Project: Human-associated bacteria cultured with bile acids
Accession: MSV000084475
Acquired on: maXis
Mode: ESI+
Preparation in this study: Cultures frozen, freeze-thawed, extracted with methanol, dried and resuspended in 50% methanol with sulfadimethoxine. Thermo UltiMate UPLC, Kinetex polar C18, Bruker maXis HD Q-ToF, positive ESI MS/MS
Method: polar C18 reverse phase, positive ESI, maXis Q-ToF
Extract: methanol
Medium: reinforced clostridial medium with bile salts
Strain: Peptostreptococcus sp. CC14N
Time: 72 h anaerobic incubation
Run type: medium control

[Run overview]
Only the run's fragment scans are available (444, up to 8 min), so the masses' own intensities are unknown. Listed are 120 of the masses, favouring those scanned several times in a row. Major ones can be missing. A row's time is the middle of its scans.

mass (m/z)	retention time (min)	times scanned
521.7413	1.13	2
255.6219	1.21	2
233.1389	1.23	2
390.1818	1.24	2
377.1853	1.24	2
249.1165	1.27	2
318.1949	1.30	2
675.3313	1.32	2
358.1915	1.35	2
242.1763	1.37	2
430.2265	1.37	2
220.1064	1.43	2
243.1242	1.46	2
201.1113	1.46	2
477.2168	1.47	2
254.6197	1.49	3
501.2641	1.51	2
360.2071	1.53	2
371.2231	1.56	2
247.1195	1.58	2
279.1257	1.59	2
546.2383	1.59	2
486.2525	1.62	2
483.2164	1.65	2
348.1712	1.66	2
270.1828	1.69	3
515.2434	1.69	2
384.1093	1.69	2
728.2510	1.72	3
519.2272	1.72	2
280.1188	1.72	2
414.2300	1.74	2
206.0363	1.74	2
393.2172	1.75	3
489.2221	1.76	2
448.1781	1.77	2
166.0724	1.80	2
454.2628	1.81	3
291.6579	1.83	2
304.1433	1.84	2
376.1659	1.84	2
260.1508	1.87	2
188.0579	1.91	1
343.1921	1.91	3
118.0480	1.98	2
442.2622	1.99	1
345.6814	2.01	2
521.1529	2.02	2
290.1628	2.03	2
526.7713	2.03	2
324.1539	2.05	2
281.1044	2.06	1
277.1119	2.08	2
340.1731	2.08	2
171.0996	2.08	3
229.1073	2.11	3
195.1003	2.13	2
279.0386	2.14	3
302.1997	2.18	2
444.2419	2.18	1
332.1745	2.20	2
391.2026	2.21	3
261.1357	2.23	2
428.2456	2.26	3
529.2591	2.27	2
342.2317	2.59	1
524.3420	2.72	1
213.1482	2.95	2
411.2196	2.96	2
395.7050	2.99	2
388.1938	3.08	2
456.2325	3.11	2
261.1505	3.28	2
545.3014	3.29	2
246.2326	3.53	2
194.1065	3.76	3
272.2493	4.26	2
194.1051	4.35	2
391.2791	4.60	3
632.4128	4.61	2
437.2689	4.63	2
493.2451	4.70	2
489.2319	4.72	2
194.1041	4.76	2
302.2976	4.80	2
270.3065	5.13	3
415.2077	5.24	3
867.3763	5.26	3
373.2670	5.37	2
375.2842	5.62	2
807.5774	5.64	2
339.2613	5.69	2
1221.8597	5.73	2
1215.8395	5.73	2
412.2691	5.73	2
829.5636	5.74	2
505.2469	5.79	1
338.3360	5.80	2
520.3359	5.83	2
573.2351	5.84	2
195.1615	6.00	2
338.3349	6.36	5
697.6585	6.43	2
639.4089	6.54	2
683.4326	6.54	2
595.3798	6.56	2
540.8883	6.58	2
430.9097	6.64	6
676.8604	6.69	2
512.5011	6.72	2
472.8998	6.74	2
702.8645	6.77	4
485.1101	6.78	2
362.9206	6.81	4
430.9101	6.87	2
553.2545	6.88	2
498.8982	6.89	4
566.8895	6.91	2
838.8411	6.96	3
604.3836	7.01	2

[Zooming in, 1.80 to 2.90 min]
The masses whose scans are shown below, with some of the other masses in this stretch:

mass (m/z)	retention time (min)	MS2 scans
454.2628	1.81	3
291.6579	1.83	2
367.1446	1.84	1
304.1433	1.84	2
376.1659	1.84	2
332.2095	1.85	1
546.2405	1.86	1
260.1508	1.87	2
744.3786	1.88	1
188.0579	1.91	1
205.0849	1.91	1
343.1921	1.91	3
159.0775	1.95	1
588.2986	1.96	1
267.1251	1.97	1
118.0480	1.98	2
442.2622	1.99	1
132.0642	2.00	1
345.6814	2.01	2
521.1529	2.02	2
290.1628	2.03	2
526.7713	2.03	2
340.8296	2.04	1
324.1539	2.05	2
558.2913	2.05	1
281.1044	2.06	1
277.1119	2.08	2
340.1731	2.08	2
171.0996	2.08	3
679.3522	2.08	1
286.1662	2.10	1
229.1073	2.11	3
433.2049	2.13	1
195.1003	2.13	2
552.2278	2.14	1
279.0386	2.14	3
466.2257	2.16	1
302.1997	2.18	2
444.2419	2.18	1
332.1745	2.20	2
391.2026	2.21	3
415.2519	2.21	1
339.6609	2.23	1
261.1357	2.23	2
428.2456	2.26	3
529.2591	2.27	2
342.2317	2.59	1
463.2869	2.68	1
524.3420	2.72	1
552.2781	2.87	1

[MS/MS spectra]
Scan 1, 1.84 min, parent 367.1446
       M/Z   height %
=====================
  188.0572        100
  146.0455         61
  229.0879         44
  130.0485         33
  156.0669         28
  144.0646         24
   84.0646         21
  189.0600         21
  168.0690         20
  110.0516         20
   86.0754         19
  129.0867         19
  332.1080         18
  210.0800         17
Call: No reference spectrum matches. No confident formula. Neutral losses: H2O + NH3 to 332.1080. Small ions: 144.0646 C6H10NO3+.

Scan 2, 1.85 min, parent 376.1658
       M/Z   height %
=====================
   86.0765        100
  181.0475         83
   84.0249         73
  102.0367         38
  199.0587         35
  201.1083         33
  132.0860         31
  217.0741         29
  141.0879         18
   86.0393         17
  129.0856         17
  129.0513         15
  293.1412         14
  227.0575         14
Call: Ion formula probably C19H23FN3O4+. This scan alone may not settle the call.
Annotated peaks: 84.0249 = C4H3FN+; 86.0393 = C4H5FN+; 181.0475 = C7H7N3O3+•; 199.0587 = C7H9N3O4+•; 201.1083 = C14H14F+
Ranked candidates for C19H22FN3O4 [M+H]+: Gatifloxacin, COc1c(N2CCNC(C)C2)c(F)cc2c(=O)c(C(=O)O)cn(C3CC3)c12: 0.10; something else: 0.90

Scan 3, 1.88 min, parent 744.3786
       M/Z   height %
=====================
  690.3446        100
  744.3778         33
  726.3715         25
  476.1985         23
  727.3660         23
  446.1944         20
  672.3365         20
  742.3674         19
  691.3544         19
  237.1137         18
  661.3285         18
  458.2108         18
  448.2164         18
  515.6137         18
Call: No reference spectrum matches. Candidate ion formulas, none certain: C40H60NO8P2+ 0.19. Neutral losses: 3 H2O to 690.3446.

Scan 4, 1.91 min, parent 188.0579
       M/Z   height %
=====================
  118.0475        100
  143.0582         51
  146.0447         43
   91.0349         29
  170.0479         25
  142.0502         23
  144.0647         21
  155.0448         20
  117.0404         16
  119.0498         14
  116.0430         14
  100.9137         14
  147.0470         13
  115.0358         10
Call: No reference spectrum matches. No confident formula. Neutral losses: H2O to 170.0479.

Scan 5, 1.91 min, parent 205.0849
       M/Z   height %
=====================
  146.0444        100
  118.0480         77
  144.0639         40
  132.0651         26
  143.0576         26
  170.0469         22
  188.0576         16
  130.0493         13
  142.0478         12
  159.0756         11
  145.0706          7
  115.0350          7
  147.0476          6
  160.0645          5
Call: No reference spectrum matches. No confident formula. Neutral losses: NH3 to 188.0576, H2O + NH3 to 170.0469.

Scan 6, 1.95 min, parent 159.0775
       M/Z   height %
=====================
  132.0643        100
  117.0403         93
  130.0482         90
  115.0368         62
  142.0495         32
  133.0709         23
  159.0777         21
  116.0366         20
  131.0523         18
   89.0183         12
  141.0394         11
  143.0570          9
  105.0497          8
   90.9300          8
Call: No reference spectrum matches. No confident formula. Small ions: 142.0495 C6H8NO3+.

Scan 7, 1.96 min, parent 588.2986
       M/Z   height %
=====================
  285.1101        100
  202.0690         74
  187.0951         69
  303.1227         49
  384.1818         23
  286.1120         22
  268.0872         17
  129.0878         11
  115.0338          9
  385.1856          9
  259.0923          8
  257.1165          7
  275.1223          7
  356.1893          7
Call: Ion formula probably C24H42N7O10+. This scan alone may not settle the call.
Annotated peaks: 257.1165 = C16H17O3+; 285.1101 = C13H13N6O2+

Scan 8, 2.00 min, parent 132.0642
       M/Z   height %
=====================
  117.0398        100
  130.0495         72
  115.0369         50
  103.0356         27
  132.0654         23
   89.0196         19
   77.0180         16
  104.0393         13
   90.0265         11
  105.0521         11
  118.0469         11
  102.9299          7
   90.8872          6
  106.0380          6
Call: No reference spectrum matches. No confident formula. Neutral losses: NH3 to 115.0369, HCN to 105.0521. Small ions: 130.0495 C5H8NO3+.

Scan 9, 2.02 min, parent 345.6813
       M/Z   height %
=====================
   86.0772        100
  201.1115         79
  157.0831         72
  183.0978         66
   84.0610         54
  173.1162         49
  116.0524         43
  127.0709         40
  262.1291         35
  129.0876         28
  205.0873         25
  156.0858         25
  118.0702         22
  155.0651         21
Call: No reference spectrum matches. No confident formula.

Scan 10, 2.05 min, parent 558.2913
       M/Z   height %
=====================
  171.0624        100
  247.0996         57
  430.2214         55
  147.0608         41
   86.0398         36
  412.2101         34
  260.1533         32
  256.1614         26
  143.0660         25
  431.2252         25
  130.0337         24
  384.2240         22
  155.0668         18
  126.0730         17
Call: Ion C23H40N7O9+, likely [M+H]+ of C23H39N7O9; structure open. This scan alone may not settle the call.
Annotated peaks: 256.1614 = C7H22N5O5+; 260.1533 = C15H20N2O2+•

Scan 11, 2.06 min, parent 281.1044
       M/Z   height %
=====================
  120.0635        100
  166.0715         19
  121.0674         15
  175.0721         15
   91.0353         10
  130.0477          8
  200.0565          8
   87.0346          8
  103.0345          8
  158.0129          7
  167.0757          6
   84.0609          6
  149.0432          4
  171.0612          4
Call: Likely magnesium adduct ion: MgC11H19N3O2S+.

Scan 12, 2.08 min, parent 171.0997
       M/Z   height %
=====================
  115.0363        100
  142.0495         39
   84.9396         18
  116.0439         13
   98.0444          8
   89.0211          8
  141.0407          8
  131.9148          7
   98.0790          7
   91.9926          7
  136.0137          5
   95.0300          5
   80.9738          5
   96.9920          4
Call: Ion formula probably C7H16NaO3+.
Annotated peaks: 115.0363 = C3H8NaO3+
Ranked candidates for C7H16O3 [M+Na]+: 3-[(2-methylpropan-2-yl)oxy]propane-1,2-diol, CC(C)(C)OCC(O)CO: 0.29; 2-[(2-methylpropan-2-yl)oxy]propane-1,3-diol, CC(C)(C)OC(CO)CO: 0.06; something else: 0.65

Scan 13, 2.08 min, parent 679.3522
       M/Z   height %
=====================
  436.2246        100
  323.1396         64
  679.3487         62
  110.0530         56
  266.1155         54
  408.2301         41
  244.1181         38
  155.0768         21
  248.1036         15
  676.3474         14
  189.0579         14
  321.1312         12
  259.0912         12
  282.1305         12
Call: Ion formula probably C29H47N10O9+. This scan alone may not settle the call.
Annotated peaks: 248.1036 = C12H14N3O3+; 266.1155 = C13H12N7+; 679.3487 = C29H47N10O9+ precursor
Ranked candidates for C29H46N10O9 [M+H]+: CC(C)CC(NC(=O)CNC(=O)C(CCC(N)=O)NC(=O)C(N)Cc1cnc[nH]1)C(=O)N1CCCC1C(=O)NC(CCC(N)=O)C(=O)O: 0.25; CC(NC(=O)C(NC(=O)C(Cc1cnc[nH]1)NC(=O)C(N)CCC(N)=O)C(C)C)C(=O)N1CCCC1C(=O)NC(CCC(N)=O)C(=O)O (in silico): 0.04; something else: 0.71

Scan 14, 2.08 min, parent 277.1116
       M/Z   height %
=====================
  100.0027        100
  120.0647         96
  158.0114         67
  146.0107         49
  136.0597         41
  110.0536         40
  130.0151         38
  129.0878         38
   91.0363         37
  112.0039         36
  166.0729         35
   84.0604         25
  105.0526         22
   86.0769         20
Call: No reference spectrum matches. No confident formula. Small ions: 120.0647 C4H10NO3+.

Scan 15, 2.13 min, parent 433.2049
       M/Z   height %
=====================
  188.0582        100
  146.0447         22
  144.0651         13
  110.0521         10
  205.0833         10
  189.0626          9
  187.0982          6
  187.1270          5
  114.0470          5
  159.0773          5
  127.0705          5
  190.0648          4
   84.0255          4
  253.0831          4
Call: Ion formula probably C19H30N4NaO6+. Another ion of the same compound would help confirm this.
Annotated peaks: 144.0651 = C6H10NO3+; 146.0447 = C5H8NO4+; 187.0982 = C10H11N4+; 188.0582 = C10H8N2O2+•; 205.0833 = C10H14NaO3+

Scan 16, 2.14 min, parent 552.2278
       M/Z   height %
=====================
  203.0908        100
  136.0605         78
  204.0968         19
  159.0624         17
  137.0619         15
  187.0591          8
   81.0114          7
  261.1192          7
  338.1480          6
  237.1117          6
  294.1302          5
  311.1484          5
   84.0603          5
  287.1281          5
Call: Ion formula probably C23H38NO14+. This scan alone may not settle the call.
Annotated peaks: 136.0605 = C4H10NO4+; 187.0591 = C8H11O5+; 203.0908 = C9H15O5+; 237.1117 = C13H17O4+; 287.1281 = C17H19O4+; 311.1484 = C16H23O6+

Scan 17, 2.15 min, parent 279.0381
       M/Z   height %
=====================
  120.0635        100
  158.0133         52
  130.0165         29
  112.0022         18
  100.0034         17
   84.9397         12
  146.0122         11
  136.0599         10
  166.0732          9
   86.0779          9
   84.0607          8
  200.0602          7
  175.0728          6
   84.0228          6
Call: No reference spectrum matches. No confident formula. Small ions: 112.0022 C4H2NO3+, 100.0034 C3H2NO3+.

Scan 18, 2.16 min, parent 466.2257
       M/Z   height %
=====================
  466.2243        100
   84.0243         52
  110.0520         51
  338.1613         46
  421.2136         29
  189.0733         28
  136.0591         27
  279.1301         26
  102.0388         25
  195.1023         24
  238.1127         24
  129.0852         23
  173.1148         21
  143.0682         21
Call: Ion formula probably C19H33N5NaO7+. Another ion of the same compound would help confirm this.
Annotated peaks: 143.0682 = C5H12NaO3+; 189.0733 = C6H14NaO5+; 195.1023 = C11H15O3+; 466.2243 = C19H33N5NaO7+ precursor

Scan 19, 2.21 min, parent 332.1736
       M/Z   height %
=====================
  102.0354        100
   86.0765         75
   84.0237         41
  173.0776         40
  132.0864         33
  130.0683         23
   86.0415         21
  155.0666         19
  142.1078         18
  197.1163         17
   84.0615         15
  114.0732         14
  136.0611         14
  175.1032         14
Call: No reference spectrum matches. No confident formula. Small ions: 142.1078 C5H12N5+.

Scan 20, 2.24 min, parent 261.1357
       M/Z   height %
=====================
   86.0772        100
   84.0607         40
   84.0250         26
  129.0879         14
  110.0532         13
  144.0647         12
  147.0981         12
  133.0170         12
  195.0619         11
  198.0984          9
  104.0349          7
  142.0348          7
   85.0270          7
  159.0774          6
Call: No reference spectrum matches. No confident formula.

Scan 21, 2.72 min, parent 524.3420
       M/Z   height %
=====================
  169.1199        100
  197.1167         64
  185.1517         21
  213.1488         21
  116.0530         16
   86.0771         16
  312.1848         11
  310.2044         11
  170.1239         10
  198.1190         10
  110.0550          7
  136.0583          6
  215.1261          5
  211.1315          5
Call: Ion formula probably C26H46N5O6+. This scan alone may not settle the call.

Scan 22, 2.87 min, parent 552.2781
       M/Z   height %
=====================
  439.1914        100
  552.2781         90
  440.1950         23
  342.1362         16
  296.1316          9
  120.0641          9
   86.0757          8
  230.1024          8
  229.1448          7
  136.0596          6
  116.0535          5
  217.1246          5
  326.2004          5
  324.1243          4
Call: Ion formula probably C27H39N5NaO6+. This scan alone may not settle the call.

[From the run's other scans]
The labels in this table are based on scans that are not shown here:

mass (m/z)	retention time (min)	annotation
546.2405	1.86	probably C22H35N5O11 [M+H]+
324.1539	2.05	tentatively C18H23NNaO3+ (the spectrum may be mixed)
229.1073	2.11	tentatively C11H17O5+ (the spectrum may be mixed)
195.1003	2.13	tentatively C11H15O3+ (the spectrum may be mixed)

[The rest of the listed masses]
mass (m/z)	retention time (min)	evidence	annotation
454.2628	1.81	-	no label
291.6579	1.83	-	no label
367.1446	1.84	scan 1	no label
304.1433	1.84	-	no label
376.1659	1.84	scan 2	tentatively C19H23FN3O4+
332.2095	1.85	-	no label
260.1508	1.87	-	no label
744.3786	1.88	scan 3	no label
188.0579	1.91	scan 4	no label
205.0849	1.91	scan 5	no label
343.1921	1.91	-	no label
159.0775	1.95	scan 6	no label
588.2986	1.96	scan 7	tentatively C24H42N7O10+
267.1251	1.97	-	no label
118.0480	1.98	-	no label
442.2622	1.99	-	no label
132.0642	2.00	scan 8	no label
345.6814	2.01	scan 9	no label
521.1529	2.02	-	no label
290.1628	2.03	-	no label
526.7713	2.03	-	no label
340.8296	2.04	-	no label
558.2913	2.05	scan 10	probably C23H39N7O9 [M+H]+
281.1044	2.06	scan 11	probably a magnesium adduct ion
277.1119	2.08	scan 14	no label
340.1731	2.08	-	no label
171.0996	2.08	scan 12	tentatively C7H16NaO3+
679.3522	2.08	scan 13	tentatively C29H47N10O9+
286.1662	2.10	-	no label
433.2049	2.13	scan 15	tentatively C19H30N4NaO6+
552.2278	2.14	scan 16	tentatively C23H38NO14+
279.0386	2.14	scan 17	no label
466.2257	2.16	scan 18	tentatively C19H33N5NaO7+
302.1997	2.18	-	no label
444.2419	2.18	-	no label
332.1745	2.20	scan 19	no label
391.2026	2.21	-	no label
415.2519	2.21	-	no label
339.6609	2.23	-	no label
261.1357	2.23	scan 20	no label
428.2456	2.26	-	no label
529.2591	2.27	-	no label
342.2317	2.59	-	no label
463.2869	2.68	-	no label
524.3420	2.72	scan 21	tentatively C26H46N5O6+
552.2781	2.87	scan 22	tentatively C27H39N5NaO6+